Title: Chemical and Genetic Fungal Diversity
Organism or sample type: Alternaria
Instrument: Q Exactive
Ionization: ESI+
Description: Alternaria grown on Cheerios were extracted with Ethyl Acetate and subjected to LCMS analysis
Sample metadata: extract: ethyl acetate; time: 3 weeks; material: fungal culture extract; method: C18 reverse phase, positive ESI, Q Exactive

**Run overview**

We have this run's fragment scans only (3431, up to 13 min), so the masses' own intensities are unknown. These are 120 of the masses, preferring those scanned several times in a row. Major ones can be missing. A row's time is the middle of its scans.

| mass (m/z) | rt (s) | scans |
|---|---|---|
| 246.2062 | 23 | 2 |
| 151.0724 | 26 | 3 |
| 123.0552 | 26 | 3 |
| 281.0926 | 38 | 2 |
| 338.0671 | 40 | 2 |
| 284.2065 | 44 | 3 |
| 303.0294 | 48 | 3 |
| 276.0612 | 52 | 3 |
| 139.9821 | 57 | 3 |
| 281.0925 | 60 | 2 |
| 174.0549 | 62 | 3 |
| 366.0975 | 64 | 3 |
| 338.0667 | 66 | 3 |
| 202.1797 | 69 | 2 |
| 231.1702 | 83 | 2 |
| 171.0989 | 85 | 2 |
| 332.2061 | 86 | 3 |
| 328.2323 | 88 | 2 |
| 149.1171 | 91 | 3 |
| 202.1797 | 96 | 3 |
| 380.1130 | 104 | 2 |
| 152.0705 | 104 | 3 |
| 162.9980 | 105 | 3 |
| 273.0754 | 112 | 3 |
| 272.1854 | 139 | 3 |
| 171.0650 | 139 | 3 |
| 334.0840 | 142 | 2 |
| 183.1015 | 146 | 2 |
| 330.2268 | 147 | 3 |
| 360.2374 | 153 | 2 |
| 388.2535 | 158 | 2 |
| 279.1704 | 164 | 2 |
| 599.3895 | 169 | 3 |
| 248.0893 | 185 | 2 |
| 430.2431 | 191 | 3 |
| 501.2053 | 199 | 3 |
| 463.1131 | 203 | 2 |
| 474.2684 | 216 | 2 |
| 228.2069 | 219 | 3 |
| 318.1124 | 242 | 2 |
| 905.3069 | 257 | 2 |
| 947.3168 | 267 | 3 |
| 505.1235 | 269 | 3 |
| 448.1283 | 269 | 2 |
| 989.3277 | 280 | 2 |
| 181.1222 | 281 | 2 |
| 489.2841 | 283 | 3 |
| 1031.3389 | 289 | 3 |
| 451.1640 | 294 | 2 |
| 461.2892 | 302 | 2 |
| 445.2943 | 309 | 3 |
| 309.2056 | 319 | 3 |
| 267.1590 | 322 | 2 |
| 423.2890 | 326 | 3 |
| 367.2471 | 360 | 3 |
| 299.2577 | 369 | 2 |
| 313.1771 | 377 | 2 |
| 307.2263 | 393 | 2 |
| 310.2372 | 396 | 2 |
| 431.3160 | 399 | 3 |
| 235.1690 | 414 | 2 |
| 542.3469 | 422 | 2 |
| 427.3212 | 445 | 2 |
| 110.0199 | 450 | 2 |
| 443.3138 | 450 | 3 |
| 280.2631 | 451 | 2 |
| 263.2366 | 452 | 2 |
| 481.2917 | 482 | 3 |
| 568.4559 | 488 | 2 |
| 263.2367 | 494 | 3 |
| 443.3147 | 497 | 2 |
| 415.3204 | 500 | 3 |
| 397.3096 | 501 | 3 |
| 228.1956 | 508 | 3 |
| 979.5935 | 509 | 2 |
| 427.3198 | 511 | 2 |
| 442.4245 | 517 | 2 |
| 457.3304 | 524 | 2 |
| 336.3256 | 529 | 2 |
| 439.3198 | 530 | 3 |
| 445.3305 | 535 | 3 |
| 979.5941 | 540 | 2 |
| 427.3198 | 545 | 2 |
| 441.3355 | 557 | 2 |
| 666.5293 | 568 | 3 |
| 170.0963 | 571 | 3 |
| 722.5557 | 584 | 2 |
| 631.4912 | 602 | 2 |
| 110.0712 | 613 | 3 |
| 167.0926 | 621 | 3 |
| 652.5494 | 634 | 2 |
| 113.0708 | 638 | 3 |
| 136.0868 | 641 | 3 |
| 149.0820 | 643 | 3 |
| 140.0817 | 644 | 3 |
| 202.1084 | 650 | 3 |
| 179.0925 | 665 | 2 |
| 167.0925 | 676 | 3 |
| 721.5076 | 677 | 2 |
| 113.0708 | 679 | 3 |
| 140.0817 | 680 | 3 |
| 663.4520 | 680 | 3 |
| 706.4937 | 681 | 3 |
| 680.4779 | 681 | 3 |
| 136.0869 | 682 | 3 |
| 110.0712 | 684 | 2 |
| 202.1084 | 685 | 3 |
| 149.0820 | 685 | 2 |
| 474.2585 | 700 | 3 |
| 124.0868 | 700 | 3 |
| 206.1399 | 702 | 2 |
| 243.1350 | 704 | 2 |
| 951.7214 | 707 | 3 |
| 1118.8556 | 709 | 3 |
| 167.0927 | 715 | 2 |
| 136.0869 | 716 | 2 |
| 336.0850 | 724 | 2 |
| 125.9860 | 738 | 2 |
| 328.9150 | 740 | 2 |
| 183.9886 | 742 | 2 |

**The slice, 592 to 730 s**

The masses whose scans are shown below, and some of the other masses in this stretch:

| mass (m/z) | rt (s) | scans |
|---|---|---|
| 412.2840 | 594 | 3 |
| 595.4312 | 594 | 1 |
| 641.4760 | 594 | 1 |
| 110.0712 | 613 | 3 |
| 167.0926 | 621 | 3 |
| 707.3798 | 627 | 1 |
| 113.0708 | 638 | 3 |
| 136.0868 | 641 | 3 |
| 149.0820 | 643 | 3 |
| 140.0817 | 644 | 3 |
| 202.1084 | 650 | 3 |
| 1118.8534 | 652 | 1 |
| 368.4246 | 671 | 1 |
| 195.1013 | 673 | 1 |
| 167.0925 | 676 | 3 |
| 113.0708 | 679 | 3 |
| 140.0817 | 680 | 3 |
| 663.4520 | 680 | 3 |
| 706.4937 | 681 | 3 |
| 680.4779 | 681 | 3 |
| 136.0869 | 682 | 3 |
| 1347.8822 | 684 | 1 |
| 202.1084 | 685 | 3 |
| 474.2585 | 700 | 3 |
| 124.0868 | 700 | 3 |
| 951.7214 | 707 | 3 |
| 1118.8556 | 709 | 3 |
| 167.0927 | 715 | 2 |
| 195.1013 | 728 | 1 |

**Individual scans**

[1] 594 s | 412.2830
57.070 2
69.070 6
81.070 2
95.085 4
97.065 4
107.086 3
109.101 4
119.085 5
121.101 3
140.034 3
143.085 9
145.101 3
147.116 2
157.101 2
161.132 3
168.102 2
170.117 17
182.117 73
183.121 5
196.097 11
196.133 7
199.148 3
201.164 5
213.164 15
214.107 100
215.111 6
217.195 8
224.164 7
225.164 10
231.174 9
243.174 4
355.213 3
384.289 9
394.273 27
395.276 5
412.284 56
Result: Composition C26H38NO3+; not identified further. Likely class: Prenol lipids.
Annotated peaks:
  m/z 412.284 C26H38NO3+ (precursor)
  m/z 394.273 C26H36NO2+
  m/z 384.289 C25H38NO2+
  m/z 243.174 C17H23O+
  m/z 231.174 C16H23O+
  m/z 225.164 C17H21+
  m/z 224.164 C13H22NO2+
  m/z 217.195 C16H25+
  m/z 213.164 C16H21+
  m/z 201.164 C15H21+
  m/z 196.133 C11H18NO2+
  m/z 196.097 C10H14NO3+
  m/z 182.117 C10H16NO2+
  m/z 170.117 C9H16NO2+
  m/z 143.085 C11H11+
  m/z 119.085 C9H11+
  m/z 109.101 C8H13+
  m/z 97.065 C6H9O+
  m/z 95.085 C7H11+
  m/z 69.070 C5H9+

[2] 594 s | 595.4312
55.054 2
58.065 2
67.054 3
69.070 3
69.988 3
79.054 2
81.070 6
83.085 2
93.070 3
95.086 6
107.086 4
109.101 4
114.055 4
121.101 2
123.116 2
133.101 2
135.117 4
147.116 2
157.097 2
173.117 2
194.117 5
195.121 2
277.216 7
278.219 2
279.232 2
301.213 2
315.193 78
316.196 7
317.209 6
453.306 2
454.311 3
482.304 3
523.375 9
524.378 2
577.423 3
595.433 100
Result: Best ion formula, uncertain: C36H60NaO5+. Another ion of the same compound would help confirm this.
Annotated peaks:
  m/z 595.433 C36H60NaO5+ (precursor)
  m/z 523.375 C32H52NaO4+
  m/z 317.209 C18H30NaO3+
  m/z 315.193 C18H28NaO3+
  m/z 277.216 C18H29O2+
  m/z 135.117 C10H15+
  m/z 109.101 C8H13+
  m/z 107.086 C8H11+
  m/z 95.086 C7H11+
  m/z 81.070 C6H9+
  m/z 67.054 C5H7+

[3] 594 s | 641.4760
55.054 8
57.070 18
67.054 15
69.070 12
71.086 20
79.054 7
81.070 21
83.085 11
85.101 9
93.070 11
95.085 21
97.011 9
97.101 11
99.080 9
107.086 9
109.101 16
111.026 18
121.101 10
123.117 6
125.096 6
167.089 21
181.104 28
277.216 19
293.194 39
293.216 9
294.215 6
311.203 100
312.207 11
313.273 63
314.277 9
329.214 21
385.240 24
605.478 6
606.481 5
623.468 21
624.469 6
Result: Best ion formula, uncertain: C40H65O6+. This scan alone may not settle the call.

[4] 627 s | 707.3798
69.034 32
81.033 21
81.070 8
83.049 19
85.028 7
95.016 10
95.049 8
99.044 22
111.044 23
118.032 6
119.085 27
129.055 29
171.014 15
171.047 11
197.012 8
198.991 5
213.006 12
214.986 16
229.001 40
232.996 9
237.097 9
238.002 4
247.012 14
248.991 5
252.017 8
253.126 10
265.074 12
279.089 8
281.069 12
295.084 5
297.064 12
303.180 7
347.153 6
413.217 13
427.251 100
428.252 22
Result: Low-mass fragments fit 129.055 C6H9O3+, 119.085 C9H11+, 111.044 C6H7O2+, 99.044 C5H7O2+, 95.049 C6H7O+, 85.028 C4H5O2+, 83.049 C5H7O+, 81.070 C6H9+, 81.033 C5H5O+, 69.034 C4H5O+. Tentative formulas, best first: C38H59O10S+, score 0.12. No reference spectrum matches.

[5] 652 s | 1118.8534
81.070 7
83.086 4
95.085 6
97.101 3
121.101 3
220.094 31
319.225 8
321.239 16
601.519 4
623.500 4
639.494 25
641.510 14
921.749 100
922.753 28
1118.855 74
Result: Low-mass fragments fit 95.085 C7H11+, 81.070 C6H9+. No formula scored well. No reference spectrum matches.

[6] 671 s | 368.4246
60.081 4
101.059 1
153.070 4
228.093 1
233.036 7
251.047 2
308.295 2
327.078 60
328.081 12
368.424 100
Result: Best ion formula, uncertain: C25H54N+.

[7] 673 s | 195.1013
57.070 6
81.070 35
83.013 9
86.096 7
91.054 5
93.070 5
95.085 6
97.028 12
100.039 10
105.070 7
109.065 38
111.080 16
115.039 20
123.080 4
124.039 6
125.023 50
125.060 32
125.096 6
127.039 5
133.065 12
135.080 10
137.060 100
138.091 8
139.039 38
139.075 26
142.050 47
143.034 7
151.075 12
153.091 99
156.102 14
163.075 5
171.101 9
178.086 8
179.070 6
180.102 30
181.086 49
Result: Ion C11H15O3+, likely [M+H]+ of C11H14O3; structure open.
Annotated peaks:
  m/z 181.086 C10H13O3+
  m/z 179.070 C10H11O3+
  m/z 163.075 C10H11O2+
  m/z 153.091 C9H13O2+
  m/z 151.075 C9H11O2+
  m/z 139.075 C8H11O2+
  m/z 139.039 C7H7O3+
  m/z 137.060 C8H9O2+
  m/z 135.080 C9H11O+
  m/z 133.065 C9H9O+
  m/z 127.039 C6H7O3+
  m/z 125.096 C8H13O+
  m/z 125.060 C7H9O2+
  m/z 125.023 C6H5O3+
  m/z 123.080 C8H11O+
  m/z 115.039 C5H7O3+
  m/z 111.080 C7H11O+
  m/z 109.065 C7H9O+
  m/z 105.070 C8H9+
  m/z 97.028 C5H5O2+
  m/z 95.085 C7H11+
  m/z 93.070 C7H9+
  m/z 91.054 C7H7+
  m/z 83.013 C4H3O2+
  m/z 81.070 C6H9+
  m/z 57.070 C4H9+

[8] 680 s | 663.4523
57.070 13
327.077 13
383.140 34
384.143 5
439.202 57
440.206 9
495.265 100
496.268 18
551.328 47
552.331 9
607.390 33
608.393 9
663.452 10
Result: Level 2: Tris(2,4-di-tert-butylphenyl)phosphate | C42H63O4P | [M+H]+ | CC(C)(C)c1ccc(OP(=O)(Oc2ccc(C(C)(C)C)cc2C(C)(C)C)Oc2ccc(C(C)(C)C)cc2C(C)(C)C)c(C(C)(C)C)c1.
Annotated peaks:
  m/z 663.452 C42H64O4P+ (precursor)
  m/z 607.390 C38H56O4P+
  m/z 551.328 C34H48O4P+
  m/z 495.265 C30H40O4P+
  m/z 439.202 C26H32O4P+
  m/z 383.140 C22H24O4P+
  m/z 327.077 C18H16O4P+

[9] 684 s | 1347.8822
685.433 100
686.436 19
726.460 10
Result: Elutes with scan 8, and together they fit one molecule, C42H63O4P, as [M+H]+ there and [2M+Na]+ here. That would make the ion C84H126NaO8P2+.

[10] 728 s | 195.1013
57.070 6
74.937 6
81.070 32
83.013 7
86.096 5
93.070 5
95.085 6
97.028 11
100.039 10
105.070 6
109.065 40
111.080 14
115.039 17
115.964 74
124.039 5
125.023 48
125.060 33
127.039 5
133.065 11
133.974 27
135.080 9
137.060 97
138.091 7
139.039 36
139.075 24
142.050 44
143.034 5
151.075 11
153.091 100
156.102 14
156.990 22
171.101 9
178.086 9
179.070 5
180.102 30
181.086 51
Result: Ion C11H15O3+, likely [M+H]+ of C11H14O3; structure open.
Annotated peaks:
  m/z 181.086 C10H13O3+
  m/z 179.070 C10H11O3+
  m/z 153.091 C9H13O2+
  m/z 151.075 C9H11O2+
  m/z 139.075 C8H11O2+
  m/z 139.039 C7H7O3+
  m/z 137.060 C8H9O2+
  m/z 135.080 C9H11O+
  m/z 133.065 C9H9O+
  m/z 127.039 C6H7O3+
  m/z 125.060 C7H9O2+
  m/z 125.023 C6H5O3+
  m/z 115.039 C5H7O3+
  m/z 111.080 C7H11O+
  m/z 109.065 C7H9O+
  m/z 105.070 C8H9+
  m/z 97.028 C5H5O2+
  m/z 95.085 C7H11+
  m/z 93.070 C7H9+
  m/z 83.013 C4H3O2+
  m/z 81.070 C6H9+
  m/z 57.070 C4H9+

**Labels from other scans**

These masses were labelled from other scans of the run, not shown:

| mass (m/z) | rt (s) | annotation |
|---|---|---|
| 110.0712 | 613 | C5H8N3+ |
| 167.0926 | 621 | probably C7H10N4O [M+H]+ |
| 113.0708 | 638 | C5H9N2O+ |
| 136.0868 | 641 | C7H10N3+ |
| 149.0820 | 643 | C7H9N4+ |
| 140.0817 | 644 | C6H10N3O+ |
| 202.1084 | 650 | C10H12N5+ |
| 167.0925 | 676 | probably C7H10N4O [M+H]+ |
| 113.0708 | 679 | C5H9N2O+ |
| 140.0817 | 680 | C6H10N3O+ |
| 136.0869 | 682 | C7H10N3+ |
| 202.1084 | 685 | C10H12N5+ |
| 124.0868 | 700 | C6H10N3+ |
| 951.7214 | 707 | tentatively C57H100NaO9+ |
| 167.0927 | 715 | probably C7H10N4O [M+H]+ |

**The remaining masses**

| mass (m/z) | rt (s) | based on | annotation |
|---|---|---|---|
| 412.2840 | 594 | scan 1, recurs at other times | C26H38NO3+ (perhaps background, or a peak's tail) |
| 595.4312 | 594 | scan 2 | tentatively C36H60NaO5+ |
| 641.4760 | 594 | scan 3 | tentatively C40H65O6+ |
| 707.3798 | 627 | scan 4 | not assigned |
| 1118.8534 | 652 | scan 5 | not assigned |
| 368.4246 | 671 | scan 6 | tentatively C25H54N+ |
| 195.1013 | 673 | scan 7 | probably C11H14O3 [M+H]+ |
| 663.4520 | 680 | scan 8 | putatively Tris(2,4-di-tert-butylphenyl)phosphate, C42H63O4P [M+H]+, usually a lab contaminant |
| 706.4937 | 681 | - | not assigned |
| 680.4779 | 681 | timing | probably [M+NH4]+ of the molecule that gives 663.4520 (putatively Tris(2,4-di-tert-butylphenyl)phosphate), usually a lab contaminant |
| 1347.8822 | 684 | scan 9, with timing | probably [2M+Na]+ of the molecule that gives 663.4520 (putatively Tris(2,4-di-tert-butylphenyl)phosphate), usually a lab contaminant |
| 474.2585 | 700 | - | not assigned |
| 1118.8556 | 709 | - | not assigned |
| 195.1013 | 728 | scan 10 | probably C11H14O3 [M+H]+ |

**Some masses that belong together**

- At 680 s, 3 masses probably come from one molecule, putatively Tris(2,4-di-tert-butylphenyl)phosphate (C42H63O4P), usually a lab contaminant: 663.4520 [M+H]+, 680.4779 [M+NH4]+ and 1347.8822 [2M+Na]+.